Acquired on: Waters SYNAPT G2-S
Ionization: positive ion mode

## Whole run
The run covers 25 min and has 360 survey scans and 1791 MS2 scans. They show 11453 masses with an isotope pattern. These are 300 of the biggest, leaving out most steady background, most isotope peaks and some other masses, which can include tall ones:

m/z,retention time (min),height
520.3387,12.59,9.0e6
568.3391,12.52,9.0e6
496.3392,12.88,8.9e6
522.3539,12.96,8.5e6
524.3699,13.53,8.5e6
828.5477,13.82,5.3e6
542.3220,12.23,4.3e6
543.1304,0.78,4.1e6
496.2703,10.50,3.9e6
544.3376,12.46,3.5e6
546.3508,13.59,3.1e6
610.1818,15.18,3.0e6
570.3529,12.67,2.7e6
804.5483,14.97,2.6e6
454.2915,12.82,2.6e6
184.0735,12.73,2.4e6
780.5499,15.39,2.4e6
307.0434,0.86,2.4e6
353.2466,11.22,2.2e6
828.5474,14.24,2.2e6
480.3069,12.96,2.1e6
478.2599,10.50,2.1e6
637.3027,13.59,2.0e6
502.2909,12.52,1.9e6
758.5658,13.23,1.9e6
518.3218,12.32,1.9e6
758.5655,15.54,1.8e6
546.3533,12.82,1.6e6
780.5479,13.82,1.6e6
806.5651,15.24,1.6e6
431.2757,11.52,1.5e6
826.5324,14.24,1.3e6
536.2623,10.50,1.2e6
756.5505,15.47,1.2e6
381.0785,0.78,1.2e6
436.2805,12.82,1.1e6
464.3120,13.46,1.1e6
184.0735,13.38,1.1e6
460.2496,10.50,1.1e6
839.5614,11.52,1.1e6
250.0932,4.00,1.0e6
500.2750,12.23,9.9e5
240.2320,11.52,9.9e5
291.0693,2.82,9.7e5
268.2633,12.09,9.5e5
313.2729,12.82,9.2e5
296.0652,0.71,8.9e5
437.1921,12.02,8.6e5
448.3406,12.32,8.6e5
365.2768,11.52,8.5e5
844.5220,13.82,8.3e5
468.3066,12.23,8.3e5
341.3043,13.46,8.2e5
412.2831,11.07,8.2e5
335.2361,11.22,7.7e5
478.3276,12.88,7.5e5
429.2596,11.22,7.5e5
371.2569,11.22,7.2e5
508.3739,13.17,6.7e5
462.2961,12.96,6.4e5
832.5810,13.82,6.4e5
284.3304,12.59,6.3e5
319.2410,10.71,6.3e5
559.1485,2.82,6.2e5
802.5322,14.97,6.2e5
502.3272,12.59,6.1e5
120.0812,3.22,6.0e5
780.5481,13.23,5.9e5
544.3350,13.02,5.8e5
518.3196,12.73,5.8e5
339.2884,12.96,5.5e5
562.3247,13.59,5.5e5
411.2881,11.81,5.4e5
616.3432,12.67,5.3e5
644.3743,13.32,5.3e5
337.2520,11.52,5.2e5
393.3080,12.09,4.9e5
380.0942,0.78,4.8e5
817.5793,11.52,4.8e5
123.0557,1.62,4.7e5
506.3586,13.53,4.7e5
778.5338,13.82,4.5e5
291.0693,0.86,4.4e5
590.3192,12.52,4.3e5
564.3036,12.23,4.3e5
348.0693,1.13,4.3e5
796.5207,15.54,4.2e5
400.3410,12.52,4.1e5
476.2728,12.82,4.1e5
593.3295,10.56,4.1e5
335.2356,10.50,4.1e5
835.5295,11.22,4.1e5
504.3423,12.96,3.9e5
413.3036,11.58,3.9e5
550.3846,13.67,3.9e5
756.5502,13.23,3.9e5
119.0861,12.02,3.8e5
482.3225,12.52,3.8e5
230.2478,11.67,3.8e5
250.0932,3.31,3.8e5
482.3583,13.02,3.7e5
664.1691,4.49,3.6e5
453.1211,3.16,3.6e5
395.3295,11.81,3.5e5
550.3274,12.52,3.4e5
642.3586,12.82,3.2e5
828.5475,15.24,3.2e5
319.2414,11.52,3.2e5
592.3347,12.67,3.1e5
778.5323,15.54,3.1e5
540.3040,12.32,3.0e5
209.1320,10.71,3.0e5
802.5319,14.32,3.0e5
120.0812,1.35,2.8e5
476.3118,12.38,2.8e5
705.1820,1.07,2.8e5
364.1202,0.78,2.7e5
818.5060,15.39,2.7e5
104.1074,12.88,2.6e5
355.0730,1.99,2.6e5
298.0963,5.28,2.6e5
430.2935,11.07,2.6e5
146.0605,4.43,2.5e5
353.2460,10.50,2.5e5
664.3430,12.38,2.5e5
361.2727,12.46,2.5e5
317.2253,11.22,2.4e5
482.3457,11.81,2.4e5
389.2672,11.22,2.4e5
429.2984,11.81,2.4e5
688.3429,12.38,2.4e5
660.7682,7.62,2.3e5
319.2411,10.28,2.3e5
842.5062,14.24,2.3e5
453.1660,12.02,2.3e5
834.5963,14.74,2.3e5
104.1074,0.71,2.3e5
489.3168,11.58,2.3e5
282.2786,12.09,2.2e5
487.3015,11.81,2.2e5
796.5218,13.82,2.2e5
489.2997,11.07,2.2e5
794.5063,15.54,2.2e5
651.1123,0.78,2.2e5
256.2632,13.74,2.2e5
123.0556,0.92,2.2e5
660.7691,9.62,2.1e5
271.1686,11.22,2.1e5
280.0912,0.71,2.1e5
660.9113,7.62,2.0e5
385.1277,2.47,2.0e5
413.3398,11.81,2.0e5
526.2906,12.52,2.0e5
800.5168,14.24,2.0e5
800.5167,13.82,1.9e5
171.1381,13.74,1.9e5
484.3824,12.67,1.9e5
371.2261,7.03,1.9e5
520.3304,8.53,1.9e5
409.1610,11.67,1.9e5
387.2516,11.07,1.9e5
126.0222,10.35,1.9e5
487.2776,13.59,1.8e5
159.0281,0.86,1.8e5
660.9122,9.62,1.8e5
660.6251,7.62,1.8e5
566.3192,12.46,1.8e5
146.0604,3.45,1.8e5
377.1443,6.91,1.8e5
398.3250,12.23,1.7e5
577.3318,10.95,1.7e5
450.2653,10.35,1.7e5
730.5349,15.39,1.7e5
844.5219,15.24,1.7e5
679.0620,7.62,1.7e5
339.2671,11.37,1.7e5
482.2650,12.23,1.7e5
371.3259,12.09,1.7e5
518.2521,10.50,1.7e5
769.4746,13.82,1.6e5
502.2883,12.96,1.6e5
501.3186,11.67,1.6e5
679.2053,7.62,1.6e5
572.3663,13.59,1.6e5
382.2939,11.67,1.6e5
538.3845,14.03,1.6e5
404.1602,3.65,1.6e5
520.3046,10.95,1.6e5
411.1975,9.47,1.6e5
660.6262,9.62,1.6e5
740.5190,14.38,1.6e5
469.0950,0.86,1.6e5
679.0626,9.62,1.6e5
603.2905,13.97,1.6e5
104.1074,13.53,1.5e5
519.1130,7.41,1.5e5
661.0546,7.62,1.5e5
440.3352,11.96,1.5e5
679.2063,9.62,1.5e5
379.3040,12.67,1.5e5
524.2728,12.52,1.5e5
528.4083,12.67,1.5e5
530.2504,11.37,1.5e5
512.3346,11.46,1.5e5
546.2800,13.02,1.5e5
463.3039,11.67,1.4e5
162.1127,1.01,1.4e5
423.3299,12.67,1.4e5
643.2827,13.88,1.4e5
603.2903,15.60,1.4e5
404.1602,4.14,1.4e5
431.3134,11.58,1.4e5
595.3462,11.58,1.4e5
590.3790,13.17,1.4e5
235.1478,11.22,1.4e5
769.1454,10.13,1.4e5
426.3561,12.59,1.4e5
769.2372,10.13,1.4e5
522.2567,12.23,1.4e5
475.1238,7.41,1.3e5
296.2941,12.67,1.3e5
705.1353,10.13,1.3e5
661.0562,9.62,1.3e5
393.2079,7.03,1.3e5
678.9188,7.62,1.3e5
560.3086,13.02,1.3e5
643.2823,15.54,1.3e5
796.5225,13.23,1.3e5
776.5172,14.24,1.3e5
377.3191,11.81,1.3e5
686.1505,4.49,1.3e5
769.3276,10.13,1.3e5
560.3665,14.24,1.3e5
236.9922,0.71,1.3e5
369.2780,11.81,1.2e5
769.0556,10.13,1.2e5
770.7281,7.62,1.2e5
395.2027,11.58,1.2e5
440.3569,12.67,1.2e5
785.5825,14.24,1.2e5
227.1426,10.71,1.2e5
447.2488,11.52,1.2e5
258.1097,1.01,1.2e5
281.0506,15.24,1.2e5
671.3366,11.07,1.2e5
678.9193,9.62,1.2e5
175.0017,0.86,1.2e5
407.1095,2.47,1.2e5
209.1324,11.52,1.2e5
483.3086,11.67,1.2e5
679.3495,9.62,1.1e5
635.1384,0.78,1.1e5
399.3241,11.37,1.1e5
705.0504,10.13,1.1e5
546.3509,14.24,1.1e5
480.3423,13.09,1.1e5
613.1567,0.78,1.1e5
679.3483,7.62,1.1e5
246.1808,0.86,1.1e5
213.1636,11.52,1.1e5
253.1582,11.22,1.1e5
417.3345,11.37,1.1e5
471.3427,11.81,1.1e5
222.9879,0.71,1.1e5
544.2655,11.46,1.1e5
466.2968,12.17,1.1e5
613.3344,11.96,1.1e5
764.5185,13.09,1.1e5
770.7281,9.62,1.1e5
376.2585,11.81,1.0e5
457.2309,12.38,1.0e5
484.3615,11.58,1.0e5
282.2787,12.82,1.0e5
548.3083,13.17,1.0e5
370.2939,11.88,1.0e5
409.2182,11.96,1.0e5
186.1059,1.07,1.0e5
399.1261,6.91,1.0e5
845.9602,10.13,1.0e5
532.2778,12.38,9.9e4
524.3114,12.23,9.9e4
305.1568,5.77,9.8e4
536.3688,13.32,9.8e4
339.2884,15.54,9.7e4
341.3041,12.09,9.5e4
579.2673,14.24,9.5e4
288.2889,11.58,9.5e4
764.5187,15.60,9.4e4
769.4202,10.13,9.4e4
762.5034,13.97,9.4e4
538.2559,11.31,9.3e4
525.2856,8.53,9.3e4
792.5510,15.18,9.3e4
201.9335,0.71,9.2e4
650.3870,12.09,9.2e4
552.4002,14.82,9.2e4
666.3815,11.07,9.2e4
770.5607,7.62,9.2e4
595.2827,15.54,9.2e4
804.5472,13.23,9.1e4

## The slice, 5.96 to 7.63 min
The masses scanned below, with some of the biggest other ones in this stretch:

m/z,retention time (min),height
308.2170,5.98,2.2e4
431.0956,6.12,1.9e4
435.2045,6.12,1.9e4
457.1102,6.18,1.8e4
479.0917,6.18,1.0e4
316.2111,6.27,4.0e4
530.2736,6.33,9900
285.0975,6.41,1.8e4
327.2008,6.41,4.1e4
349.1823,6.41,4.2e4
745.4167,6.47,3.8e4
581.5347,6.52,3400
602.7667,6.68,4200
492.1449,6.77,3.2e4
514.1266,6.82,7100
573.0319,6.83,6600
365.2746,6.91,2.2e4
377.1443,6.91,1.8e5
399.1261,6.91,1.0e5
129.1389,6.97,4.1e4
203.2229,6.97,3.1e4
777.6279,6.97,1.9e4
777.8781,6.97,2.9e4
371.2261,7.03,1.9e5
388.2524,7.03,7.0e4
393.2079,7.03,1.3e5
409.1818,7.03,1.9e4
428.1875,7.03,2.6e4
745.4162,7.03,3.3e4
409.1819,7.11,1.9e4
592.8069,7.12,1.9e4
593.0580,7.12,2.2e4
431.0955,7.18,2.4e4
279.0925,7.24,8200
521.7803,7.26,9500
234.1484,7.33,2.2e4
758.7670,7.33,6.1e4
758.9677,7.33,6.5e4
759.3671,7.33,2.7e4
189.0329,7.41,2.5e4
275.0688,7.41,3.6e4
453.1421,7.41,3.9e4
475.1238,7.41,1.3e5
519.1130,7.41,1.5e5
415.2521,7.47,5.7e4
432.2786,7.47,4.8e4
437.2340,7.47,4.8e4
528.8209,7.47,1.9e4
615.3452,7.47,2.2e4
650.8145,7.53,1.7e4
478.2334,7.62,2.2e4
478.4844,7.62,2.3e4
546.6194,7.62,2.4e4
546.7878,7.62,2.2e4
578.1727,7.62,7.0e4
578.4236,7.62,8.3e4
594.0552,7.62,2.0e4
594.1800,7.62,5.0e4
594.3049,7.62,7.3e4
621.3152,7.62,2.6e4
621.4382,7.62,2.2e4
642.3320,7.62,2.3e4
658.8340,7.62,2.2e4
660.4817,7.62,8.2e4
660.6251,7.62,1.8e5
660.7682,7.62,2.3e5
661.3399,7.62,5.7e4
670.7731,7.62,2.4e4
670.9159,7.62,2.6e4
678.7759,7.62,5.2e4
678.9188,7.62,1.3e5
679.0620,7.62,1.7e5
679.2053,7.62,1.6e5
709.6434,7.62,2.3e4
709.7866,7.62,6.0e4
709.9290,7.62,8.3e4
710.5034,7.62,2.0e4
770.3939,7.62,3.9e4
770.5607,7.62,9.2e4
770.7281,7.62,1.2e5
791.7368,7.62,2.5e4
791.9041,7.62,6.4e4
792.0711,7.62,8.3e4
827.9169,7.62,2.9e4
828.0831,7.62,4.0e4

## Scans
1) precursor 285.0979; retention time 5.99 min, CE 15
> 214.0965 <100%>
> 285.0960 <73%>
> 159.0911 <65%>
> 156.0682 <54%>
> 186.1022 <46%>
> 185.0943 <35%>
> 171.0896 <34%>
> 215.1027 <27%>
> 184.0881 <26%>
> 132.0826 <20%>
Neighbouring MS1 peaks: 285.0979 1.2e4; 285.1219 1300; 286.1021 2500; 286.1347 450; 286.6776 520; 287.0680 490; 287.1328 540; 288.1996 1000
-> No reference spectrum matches. Formula: undetermined.

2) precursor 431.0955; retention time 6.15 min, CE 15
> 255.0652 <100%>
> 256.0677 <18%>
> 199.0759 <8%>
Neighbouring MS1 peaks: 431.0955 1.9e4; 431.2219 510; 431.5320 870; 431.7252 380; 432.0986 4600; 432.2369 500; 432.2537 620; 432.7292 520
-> Tentatively daidzein-7-o-glucuronide, O=C(O)C1OC(Oc2ccc3c(=O)c(-c4ccc(O)cc4)coc3c2)C(O)C(O)C1O or a related isomer (C21H18O10, [M+H]+). Estimated probability 0.51. Likely class: Isoflavonoids.
Peaks: 255.0652 C15H11O4+; 199.0759 C13H11O2+
Possible structures for C21H18O10 [M+H]+ (probability): daidzein-7-o-glucuronide, O=C(O)C1OC(Oc2ccc3c(=O)c(-c4ccc(O)cc4)coc3c2)C(O)C(O)C1O (0.30); Daidzein 4'-O-glucuronide, O=C(O)C1OC(Oc2ccc(-c3coc4cc(O)ccc4c3=O)cc2)C(O)C(O)C1O (0.06); something else (0.64)

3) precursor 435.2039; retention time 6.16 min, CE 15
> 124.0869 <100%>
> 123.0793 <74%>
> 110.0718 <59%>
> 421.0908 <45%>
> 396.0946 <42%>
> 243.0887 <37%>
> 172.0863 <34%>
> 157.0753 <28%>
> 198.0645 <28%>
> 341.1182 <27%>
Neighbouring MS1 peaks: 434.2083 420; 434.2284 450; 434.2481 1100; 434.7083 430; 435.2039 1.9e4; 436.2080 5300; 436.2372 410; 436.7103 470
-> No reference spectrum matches. Formula: undetermined. Low-mass fragments fit 124.0869 C6H10N3+.

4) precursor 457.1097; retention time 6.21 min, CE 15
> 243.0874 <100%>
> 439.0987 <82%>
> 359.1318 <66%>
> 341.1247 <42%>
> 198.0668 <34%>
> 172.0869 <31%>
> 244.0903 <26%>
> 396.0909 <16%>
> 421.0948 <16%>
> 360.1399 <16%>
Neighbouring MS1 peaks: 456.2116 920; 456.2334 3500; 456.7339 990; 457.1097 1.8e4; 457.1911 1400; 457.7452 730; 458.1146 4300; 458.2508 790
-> Likely flavin mononucleotide, Cc1cc2nc3c(O)nc(=O)nc-3n(CC(O)C(O)C(O)COP(=O)(O)O)c2cc1C (C17H21N4O9P, [M+H]+).

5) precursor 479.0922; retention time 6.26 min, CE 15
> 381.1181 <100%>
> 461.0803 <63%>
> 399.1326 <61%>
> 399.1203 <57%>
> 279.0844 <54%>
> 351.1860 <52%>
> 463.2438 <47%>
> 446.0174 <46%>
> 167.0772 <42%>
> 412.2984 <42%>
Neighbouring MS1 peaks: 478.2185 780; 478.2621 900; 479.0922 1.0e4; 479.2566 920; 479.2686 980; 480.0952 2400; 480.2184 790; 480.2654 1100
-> Appears at about the same time as scan 4, and the two masses fit one molecule, C17H21N4O9P, as [M+H]+ there and [M+Na]+ here. The ion is then C17H21N4NaO9P+.

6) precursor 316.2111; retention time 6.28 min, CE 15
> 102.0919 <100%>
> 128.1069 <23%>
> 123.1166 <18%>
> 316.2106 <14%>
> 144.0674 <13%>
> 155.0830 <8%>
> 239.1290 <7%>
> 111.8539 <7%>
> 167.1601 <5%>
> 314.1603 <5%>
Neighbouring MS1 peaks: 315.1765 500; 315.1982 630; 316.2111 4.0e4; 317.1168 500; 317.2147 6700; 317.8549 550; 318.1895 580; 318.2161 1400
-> Likely formula C16H29NO5 ([M+H]+, ion C16H30NO5+). This scan alone may not settle the call. Estimated probability 0.85.
Peaks: 316.2106 C16H30NO5+ precursor; 239.1290 C13H19O4+; 128.1069 C7H14NO+; 123.1166 C9H15+; 102.0919 C5H12NO+
Possible structures for C16H29NO5 [M+H]+ (probability): COC(=O)CCC(=O)OCCN1C(C)(C)CC(O)CC1(C)C (0.09); CC1(C)CC(OC(=O)CCCC(=O)O)CC(C)(C)N1CCO (in silico) (0.03); something else (0.88)

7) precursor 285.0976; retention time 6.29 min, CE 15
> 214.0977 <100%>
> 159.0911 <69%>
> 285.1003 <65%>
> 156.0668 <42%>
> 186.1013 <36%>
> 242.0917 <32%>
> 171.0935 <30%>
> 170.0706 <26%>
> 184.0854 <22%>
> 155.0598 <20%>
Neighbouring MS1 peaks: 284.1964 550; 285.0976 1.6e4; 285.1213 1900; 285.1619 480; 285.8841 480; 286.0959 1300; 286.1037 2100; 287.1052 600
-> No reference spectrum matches. Formula: undetermined.

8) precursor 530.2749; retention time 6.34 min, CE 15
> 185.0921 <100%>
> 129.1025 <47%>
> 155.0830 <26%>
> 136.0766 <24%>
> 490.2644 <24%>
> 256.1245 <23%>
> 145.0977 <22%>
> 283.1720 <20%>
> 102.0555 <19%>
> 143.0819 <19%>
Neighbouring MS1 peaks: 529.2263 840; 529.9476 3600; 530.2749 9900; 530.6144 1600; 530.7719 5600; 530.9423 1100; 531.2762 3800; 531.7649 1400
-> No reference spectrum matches. Formula: undetermined. Low-mass fragments fit 145.0977 C6H13N2O2+, 143.0819 C6H11N2O2+, 136.0766 C8H10NO+, 129.1025 C6H13N2O+, 102.0555 C4H8NO2+. Often a marker: 136.0766 (tyrosine immonium); isomers are possible. The spectrum may be mixed.

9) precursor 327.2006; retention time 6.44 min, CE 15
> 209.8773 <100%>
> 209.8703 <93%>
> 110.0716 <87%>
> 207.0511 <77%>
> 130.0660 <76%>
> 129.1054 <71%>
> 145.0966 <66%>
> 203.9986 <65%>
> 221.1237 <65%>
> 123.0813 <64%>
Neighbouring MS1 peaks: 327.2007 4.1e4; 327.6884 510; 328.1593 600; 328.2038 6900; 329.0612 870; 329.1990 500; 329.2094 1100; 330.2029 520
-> Best ion formula, uncertain: C14H31O8+. This scan alone may not settle the call. Much of the strong signal is not assigned to this ion.

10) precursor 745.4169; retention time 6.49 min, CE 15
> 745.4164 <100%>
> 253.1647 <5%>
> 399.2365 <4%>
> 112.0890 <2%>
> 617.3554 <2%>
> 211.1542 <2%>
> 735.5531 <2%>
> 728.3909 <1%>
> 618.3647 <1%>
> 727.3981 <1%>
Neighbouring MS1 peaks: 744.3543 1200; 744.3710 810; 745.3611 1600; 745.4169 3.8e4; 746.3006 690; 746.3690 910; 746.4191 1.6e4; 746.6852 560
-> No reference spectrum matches. Formula: undetermined.

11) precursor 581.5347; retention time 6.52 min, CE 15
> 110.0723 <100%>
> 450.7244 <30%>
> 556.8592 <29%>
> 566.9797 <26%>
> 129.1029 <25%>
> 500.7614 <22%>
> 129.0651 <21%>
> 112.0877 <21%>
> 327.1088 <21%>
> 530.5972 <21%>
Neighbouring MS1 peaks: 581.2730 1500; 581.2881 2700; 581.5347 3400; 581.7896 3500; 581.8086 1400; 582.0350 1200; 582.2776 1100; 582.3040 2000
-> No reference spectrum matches. Formula: undetermined. Low-mass fragments fit 129.1029 C6H13N2O+. The spectrum may be mixed.

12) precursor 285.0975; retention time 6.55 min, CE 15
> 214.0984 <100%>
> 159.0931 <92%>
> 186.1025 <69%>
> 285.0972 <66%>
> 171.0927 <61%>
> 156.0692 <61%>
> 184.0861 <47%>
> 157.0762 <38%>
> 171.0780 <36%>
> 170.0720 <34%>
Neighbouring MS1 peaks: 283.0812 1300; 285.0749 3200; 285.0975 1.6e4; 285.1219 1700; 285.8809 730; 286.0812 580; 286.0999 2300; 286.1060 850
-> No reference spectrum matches. Formula: undetermined. Low-mass fragments fit 157.0762 C10H9N2+.

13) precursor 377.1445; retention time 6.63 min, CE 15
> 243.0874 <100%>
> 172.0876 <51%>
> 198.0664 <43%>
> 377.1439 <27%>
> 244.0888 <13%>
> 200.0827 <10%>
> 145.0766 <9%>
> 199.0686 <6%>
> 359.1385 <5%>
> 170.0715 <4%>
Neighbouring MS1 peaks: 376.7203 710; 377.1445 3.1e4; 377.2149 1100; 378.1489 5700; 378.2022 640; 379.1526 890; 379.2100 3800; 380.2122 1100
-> Riboflavin, Cc1cc2nc3c(=O)[nH]c(=O)nc-3n(CC(O)C(O)C(O)CO)c2cc1C or a close isomer (C17H20N4O6, [M+H]+). Estimated probability 0.99. Likely class: Pteridines and derivatives.
Peaks: 377.1439 C17H21N4O6+ precursor; 200.0827 C11H10N3O+; 198.0664 C11H8N3O+; 172.0876 C10H10N3+; 170.0715 C10H8N3+; 145.0766 C9H9N2+
Possible structures for C17H20N4O6 [M+H]+ (probability): Riboflavin, Cc1cc2nc3c(=O)[nH]c(=O)nc-3n(CC(O)C(O)C(O)CO)c2cc1C (0.44); something else (0.56)

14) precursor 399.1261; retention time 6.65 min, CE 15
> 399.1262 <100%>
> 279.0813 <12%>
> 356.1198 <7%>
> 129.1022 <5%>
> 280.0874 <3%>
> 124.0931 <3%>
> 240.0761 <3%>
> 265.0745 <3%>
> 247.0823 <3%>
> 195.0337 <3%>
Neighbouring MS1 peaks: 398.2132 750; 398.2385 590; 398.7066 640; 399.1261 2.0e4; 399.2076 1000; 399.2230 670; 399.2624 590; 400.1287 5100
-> Elutes with scan 13, and together they fit one molecule, C17H20N4O6, as [M+H]+ there and [M+Na]+ here. So this ion is probably C17H20N4NaO6+.

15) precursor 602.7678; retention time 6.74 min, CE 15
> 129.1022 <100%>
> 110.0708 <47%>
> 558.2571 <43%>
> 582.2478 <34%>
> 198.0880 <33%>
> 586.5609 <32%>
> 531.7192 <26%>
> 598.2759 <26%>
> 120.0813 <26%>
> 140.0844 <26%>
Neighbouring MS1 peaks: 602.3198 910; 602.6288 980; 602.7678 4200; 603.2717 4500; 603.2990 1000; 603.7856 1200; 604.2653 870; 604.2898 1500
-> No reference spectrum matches. Formula: undetermined. Low-mass fragments fit 120.0813 C8H10N+, 110.0708 C5H8N3+. Often a marker: 120.0813 (phenylalanine immonium), 110.0708 (histidine immonium); isomers are possible. The spectrum may be mixed.

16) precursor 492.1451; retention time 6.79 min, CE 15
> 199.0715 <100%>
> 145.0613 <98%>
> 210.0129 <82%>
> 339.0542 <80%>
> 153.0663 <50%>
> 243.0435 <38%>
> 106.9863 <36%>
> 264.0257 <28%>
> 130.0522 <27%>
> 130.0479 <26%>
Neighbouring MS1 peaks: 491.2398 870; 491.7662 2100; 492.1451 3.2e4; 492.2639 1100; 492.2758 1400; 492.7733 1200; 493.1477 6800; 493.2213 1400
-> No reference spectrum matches. Formula: undetermined. Low-mass fragments fit 153.0663 C7H9N2O2+, 145.0613 C5H9N2O3+.

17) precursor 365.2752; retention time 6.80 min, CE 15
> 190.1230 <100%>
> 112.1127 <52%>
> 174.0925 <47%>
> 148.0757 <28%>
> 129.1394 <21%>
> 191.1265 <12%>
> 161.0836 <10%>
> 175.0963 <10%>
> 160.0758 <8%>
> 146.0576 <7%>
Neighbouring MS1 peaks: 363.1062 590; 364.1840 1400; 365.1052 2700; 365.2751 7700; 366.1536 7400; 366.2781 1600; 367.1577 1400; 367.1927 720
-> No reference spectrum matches. Formula: undetermined. Low-mass fragments fit 129.1394 C7H17N2+, 112.1127 C7H14N+. The spectrum may be mixed.

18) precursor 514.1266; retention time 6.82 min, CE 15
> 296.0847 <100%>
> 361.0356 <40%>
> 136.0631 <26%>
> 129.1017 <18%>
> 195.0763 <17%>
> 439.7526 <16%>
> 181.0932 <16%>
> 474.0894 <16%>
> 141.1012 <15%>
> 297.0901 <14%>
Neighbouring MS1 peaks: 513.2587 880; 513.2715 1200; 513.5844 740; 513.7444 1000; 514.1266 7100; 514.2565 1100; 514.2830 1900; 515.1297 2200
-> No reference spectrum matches. Formula: undetermined. The spectrum may be mixed.

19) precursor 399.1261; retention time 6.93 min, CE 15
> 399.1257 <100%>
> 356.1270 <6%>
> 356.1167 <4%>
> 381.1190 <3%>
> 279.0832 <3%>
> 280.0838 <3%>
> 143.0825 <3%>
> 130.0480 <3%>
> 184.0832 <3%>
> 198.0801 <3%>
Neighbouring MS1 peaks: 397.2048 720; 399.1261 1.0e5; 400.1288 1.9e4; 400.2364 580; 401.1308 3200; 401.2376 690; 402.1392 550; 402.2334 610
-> This mass peaks at the same time as that of scan 13, and the two masses fit one molecule, C17H20N4O6, as [M+H]+ there and [M+Na]+ here. Without that clue: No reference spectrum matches. Formula: undetermined. Losses from the precursor: H2O to 381.1190.

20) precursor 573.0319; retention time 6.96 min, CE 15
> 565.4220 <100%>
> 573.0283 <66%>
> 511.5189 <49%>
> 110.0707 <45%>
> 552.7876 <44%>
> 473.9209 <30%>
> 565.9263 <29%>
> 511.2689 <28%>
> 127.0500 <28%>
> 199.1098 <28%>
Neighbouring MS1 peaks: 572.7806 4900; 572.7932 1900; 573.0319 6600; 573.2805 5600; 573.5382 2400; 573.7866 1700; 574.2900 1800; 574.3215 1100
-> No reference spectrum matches. Formula: undetermined. Low-mass fragments fit 127.0500 C5H7N2O2+, 110.0707 C5H8N3+. Often a marker: 110.0707 (histidine immonium); isomers are possible. The spectrum may be mixed.

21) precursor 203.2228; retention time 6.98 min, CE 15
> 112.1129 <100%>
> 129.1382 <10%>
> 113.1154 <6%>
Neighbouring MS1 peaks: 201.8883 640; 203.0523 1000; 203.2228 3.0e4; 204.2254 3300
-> Best ion formula, uncertain: C10H27N4+. Much of the strong signal is not assigned to this ion.

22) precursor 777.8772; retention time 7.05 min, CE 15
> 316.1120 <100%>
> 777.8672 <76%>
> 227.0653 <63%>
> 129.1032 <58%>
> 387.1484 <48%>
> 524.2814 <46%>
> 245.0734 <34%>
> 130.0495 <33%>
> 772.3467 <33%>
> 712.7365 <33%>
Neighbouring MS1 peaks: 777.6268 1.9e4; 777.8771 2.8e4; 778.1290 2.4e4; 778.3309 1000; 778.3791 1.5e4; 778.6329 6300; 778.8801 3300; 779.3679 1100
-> Likely multiply charged ion. Another ion of the same compound would help confirm this. Estimated probability 0.90. The spectrum may be mixed.

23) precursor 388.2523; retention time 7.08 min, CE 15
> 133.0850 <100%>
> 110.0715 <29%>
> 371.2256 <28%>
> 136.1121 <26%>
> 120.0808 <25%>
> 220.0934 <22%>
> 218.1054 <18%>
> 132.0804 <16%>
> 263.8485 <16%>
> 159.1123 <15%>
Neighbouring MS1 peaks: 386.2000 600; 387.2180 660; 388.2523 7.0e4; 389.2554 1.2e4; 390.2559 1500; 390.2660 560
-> Best ion formula, uncertain: C16H38NO9+. This scan alone may not settle the call.

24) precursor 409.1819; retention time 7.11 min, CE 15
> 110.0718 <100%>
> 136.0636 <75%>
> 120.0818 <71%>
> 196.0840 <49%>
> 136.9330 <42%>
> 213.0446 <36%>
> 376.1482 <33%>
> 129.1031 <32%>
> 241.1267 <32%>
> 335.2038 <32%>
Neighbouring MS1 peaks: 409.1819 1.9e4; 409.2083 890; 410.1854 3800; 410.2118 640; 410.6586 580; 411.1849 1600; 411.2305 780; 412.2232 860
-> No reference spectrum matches. Ranked ion formulas (unconfirmed): C17H25N6O6+ 0.14. Low-mass fragments fit 129.1031 C6H13N2O+, 120.0818 C8H10N+. Often a marker: 120.0818 (phenylalanine immonium); isomers are possible.

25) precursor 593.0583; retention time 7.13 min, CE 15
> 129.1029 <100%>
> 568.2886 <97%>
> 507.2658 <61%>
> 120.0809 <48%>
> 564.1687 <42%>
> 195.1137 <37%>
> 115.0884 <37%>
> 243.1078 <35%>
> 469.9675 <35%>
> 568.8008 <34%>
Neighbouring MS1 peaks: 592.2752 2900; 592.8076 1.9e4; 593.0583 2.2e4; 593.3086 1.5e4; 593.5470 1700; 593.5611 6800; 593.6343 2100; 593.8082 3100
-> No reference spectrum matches. Formula: undetermined. Low-mass fragments fit 129.1029 C6H13N2O+, 120.0809 C8H10N+. Often a marker: 120.0809 (phenylalanine immonium); isomers are possible. The spectrum may be mixed.

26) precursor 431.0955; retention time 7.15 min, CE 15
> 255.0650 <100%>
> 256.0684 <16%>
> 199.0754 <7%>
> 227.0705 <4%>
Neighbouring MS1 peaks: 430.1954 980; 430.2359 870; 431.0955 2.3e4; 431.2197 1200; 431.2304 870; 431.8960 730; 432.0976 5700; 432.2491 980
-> Tentatively daidzein-7-o-glucuronide, O=C(O)C1OC(Oc2ccc3c(=O)c(-c4ccc(O)cc4)coc3c2)C(O)C(O)C1O or a related isomer (C21H18O10, [M+H]+). Estimated probability 0.51. Likely class: Isoflavonoids.
Peaks: 255.0650 C15H11O4+; 227.0705 C14H11O3+; 199.0754 C13H11O2+
Possible structures for C21H18O10 [M+H]+ (probability): daidzein-7-o-glucuronide, O=C(O)C1OC(Oc2ccc3c(=O)c(-c4ccc(O)cc4)coc3c2)C(O)C(O)C1O (0.39); Daidzein 4'-O-glucuronide, O=C(O)C1OC(Oc2ccc(-c3coc4cc(O)ccc4c3=O)cc2)C(O)C(O)C1O (0.06); something else (0.55)

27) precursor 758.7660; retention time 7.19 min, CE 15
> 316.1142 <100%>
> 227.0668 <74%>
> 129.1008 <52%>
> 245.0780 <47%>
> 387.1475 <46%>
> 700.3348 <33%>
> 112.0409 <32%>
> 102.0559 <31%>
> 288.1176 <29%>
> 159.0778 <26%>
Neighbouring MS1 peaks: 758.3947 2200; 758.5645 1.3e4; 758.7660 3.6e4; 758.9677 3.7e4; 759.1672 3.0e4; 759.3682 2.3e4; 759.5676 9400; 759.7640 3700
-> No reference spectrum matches. Formula: undetermined. Low-mass fragments fit 102.0559 C4H8NO2+. The spectrum may be mixed.

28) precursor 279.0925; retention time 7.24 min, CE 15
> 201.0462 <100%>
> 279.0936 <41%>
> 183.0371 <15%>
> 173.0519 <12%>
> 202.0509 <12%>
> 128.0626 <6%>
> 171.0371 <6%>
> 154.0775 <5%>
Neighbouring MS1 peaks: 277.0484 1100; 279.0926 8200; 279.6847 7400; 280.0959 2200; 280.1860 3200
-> [M+H]+ of C18H15OP; best candidate, uncertain: Triphenylphosphine oxide, O=P(c1ccccc1)(c1ccccc1)c1ccccc1. Estimated probability 0.69. Likely class: Benzene and substituted derivatives. The spectrum may be mixed.
Peaks: 279.0936 C18H16OP+ precursor; 201.0462 C12H10OP+ loss of C6H6
Possible structures for C18H15OP [M+H]+ (probability): Triphenylphosphine oxide, O=P(c1ccccc1)(c1ccccc1)c1ccccc1 (0.69); something else (0.31)

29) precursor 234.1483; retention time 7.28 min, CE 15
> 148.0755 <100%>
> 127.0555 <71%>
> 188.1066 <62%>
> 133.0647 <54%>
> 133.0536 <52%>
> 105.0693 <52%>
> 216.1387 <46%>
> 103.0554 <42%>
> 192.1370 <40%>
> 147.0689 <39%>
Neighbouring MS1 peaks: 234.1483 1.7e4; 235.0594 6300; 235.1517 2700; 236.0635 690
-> Ion formula C14H20NO2+; adduct and structure open. Estimated probability 0.99.
Peaks: 216.1387 C14H18NO+ loss of H2O; 188.1066 C12H14NO+ loss of C2H6O; 148.0755 C9H10NO+ loss of C5H10O; 147.0689 C9H9NO+•; 133.0647 C9H9O+; 127.0555 C10H7+; 105.0693 C8H9+; 103.0554 C8H7+

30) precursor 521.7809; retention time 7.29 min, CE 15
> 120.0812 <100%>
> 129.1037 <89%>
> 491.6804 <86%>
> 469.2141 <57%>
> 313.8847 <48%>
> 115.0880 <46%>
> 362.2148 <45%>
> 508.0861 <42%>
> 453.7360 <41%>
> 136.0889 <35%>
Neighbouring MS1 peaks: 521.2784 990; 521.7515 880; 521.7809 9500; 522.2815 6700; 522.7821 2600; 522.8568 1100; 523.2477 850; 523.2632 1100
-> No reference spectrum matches. Formula: undetermined. Low-mass fragments fit 120.0812 C8H10N+. Often a marker: 120.0812 (phenylalanine immonium); isomers are possible. The spectrum may be mixed.

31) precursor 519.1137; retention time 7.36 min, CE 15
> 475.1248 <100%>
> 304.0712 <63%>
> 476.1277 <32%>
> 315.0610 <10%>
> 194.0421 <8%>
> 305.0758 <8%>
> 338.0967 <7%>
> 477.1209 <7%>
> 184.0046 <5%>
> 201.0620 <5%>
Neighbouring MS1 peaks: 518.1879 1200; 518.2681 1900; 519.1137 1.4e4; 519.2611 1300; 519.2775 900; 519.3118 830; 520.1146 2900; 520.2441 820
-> Likely iron adduct ion: FeC18H29N3O11+. Estimated probability 0.73. The spectrum may be mixed.

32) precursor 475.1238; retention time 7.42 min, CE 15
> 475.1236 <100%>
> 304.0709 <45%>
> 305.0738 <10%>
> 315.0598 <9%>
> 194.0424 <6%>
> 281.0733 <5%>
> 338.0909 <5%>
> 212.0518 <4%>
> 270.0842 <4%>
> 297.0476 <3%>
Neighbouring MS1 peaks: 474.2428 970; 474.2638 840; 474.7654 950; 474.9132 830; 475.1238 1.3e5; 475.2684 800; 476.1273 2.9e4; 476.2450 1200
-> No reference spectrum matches. Formula: undetermined.

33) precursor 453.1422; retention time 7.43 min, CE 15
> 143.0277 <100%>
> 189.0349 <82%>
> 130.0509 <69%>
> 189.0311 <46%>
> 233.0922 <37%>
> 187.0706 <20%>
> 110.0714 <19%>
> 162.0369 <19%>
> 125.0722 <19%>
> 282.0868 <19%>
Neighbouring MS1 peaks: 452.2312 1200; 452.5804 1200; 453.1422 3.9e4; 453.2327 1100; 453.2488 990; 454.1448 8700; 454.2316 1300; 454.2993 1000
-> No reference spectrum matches. Formula: undetermined. Low-mass fragments fit 130.0509 C5H8NO3+, 110.0714 C5H8N3+. Often a marker: 110.0714 (histidine immonium); isomers are possible.

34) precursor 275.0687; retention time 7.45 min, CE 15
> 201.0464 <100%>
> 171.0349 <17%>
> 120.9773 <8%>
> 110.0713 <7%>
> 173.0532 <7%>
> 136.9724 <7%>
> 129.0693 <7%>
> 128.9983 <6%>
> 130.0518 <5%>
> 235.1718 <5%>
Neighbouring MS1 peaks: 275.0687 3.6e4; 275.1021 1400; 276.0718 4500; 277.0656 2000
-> Best ion formula, uncertain: C10H15N2O5S+. This scan alone may not settle the call. Estimated probability 0.78.
Peaks: 201.0464 C8H11NO3S+•; 171.0349 C7H9NO2S+•; 129.0693 C10H9+

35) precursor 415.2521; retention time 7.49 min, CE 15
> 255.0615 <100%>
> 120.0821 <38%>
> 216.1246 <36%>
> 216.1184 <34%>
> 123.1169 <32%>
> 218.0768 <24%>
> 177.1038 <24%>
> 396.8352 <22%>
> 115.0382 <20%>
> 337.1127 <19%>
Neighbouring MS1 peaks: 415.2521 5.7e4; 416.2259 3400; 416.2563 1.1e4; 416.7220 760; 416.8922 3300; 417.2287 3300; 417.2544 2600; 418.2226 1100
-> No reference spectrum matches. Formula: undetermined. Low-mass fragments fit 123.1169 C9H15+.

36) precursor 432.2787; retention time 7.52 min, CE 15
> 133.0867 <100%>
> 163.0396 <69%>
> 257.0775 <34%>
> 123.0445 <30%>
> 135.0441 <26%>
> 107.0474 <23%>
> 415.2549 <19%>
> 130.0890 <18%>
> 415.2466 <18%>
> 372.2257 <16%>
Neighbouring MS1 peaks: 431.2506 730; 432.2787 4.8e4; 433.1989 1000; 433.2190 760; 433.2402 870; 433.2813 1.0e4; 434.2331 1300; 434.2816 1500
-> Likely Nonaethylene glycol, OCCOCCOCCOCCOCCOCCOCCOCCOCCO (C18H38O10, [M+NH4]+). Estimated probability 0.86. Likely class: Organooxygen compounds. This scan alone may not settle the call.
Peaks: 415.2549 C18H39O10+ loss of NH3; 163.0396 C9H7O3+; 135.0441 C8H7O2+; 133.0867 C6H13O3+ from *CCOCCOCCO; 123.0445 C7H7O2+
Possible structures for C18H38O10 [M+NH4]+ (probability): Nonaethylene glycol, OCCOCCOCCOCCOCCOCCOCCOCCOCCO (0.86); something else (0.14)

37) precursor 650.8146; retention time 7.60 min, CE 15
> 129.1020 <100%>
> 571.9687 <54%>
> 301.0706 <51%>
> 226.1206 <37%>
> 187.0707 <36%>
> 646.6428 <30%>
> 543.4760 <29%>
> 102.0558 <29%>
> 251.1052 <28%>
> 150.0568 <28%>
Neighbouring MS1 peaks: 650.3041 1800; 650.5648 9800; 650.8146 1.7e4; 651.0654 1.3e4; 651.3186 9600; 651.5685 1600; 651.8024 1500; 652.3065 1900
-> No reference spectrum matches. Formula: undetermined. Low-mass fragments fit 102.0558 C4H8NO2+. The spectrum may be mixed.

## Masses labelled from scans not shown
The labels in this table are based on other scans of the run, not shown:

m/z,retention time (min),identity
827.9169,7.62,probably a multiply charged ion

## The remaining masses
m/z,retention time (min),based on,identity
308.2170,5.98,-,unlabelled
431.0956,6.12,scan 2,"tentatively daidzein-7-o-glucuronide or an isomer, C21H18O10 [M+H]+"
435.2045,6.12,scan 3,unlabelled
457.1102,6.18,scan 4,"likely flavin mononucleotide, C17H21N4O9P [M+H]+"
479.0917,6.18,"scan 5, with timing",probably [M+Na]+ of the molecule that gives 457.1102 (likely flavin mononucleotide)
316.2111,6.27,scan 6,probably C16H29NO5 [M+H]+
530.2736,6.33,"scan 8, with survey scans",probably an isotope peak of 529.9473
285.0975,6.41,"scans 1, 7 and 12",unlabelled
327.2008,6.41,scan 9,"tentatively C14H31O8+ (the spectrum may be mixed), in a PEG-type series, so probably a contaminant"
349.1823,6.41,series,"likely an ethoxylated polymer, in a series with steps of C2H4O"
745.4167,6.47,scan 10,unlabelled
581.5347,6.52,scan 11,unlabelled
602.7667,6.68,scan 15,unlabelled
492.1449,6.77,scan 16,unlabelled
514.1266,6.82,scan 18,unlabelled
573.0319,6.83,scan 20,unlabelled
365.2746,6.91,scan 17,unlabelled
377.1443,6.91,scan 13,"Riboflavin or an isomer, C17H20N4O6 [M+H]+"
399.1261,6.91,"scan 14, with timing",probably [M+Na]+ of the molecule that gives 377.1443 (Riboflavin or an isomer)
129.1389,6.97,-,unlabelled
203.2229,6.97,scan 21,tentatively C10H27N4+ (the spectrum may be mixed)
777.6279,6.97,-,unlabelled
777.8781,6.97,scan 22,probably a multiply charged ion
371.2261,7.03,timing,probably [M+H]+ of the molecule that gives 388.2524 (tentatively C16H34O9)
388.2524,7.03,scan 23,"tentatively C16H38NO9+, which with 371.2261, 393.2079 and 409.1818 fits [M+NH4]+ of C16H34O9"
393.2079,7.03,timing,probably [M+Na]+ of the molecule that gives 388.2524 (tentatively C16H34O9)
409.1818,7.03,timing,probably [M+K]+ of the molecule that gives 388.2524 (tentatively C16H34O9)
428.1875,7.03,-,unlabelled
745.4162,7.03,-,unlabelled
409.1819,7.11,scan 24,unlabelled
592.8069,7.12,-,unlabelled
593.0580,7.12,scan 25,unlabelled
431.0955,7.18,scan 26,"tentatively daidzein-7-o-glucuronide or an isomer, C21H18O10 [M+H]+"
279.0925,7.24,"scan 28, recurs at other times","tentatively Triphenylphosphine oxide, C18H15OP [M+H]+ (the spectrum may be mixed), usually a lab contaminant (perhaps background, or a peak's tail)"
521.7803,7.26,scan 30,unlabelled
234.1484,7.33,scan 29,C14H20NO2+
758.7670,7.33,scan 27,unlabelled
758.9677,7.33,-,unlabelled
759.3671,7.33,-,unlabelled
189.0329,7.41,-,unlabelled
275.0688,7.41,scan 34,tentatively C10H15N2O5S+
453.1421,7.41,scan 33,unlabelled
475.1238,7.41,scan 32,unlabelled
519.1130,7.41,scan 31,probably an iron adduct ion
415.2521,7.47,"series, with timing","probably [M+H]+ of the molecule that gives 432.2786 (likely Nonaethylene glycol), usually a lab contaminant"
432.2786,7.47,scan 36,"likely Nonaethylene glycol, C18H38O10 [M+NH4]+, usually a lab contaminant"
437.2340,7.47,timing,"probably [M+Na]+ of the molecule that gives 432.2786 (likely Nonaethylene glycol), usually a lab contaminant"
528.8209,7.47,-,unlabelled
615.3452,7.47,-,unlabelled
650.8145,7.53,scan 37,unlabelled
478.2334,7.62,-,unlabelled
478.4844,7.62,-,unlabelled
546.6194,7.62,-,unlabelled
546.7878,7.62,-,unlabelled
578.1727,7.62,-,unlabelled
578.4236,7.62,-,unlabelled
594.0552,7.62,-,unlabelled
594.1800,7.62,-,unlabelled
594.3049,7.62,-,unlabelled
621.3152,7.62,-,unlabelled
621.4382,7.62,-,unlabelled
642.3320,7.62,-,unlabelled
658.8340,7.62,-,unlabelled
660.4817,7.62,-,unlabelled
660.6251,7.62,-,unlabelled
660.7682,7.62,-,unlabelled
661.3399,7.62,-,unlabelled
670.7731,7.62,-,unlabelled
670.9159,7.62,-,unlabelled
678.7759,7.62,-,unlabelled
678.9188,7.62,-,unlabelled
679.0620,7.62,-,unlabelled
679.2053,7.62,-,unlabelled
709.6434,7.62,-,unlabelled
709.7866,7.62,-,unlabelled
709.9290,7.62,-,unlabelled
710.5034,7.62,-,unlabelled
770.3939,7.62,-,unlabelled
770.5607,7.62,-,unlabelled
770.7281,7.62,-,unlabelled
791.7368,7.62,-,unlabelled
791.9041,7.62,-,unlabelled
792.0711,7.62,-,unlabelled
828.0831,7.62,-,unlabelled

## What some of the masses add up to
- At 6.18 min, 2 masses probably come from one molecule, likely flavin mononucleotide (C17H21N4O9P): 457.1102 [M+H]+ and 479.0917 [M+Na]+.
- At 6.91 min, 2 masses probably come from one molecule, Riboflavin or an isomer (C17H20N4O6): 377.1443 [M+H]+ and 399.1261 [M+Na]+.
- At 7.03 min, 4 masses probably come from one molecule, C16H34O9: 388.2524 [M+NH4]+, 371.2261 [M+H]+, 393.2079 [M+Na]+ and 409.1818 [M+K]+.
- At 7.47 min, 3 masses probably come from one molecule, likely Nonaethylene glycol (C18H38O10), usually a lab contaminant: 432.2786 [M+NH4]+, 415.2521 [M+H]+ and 437.2340 [M+Na]+.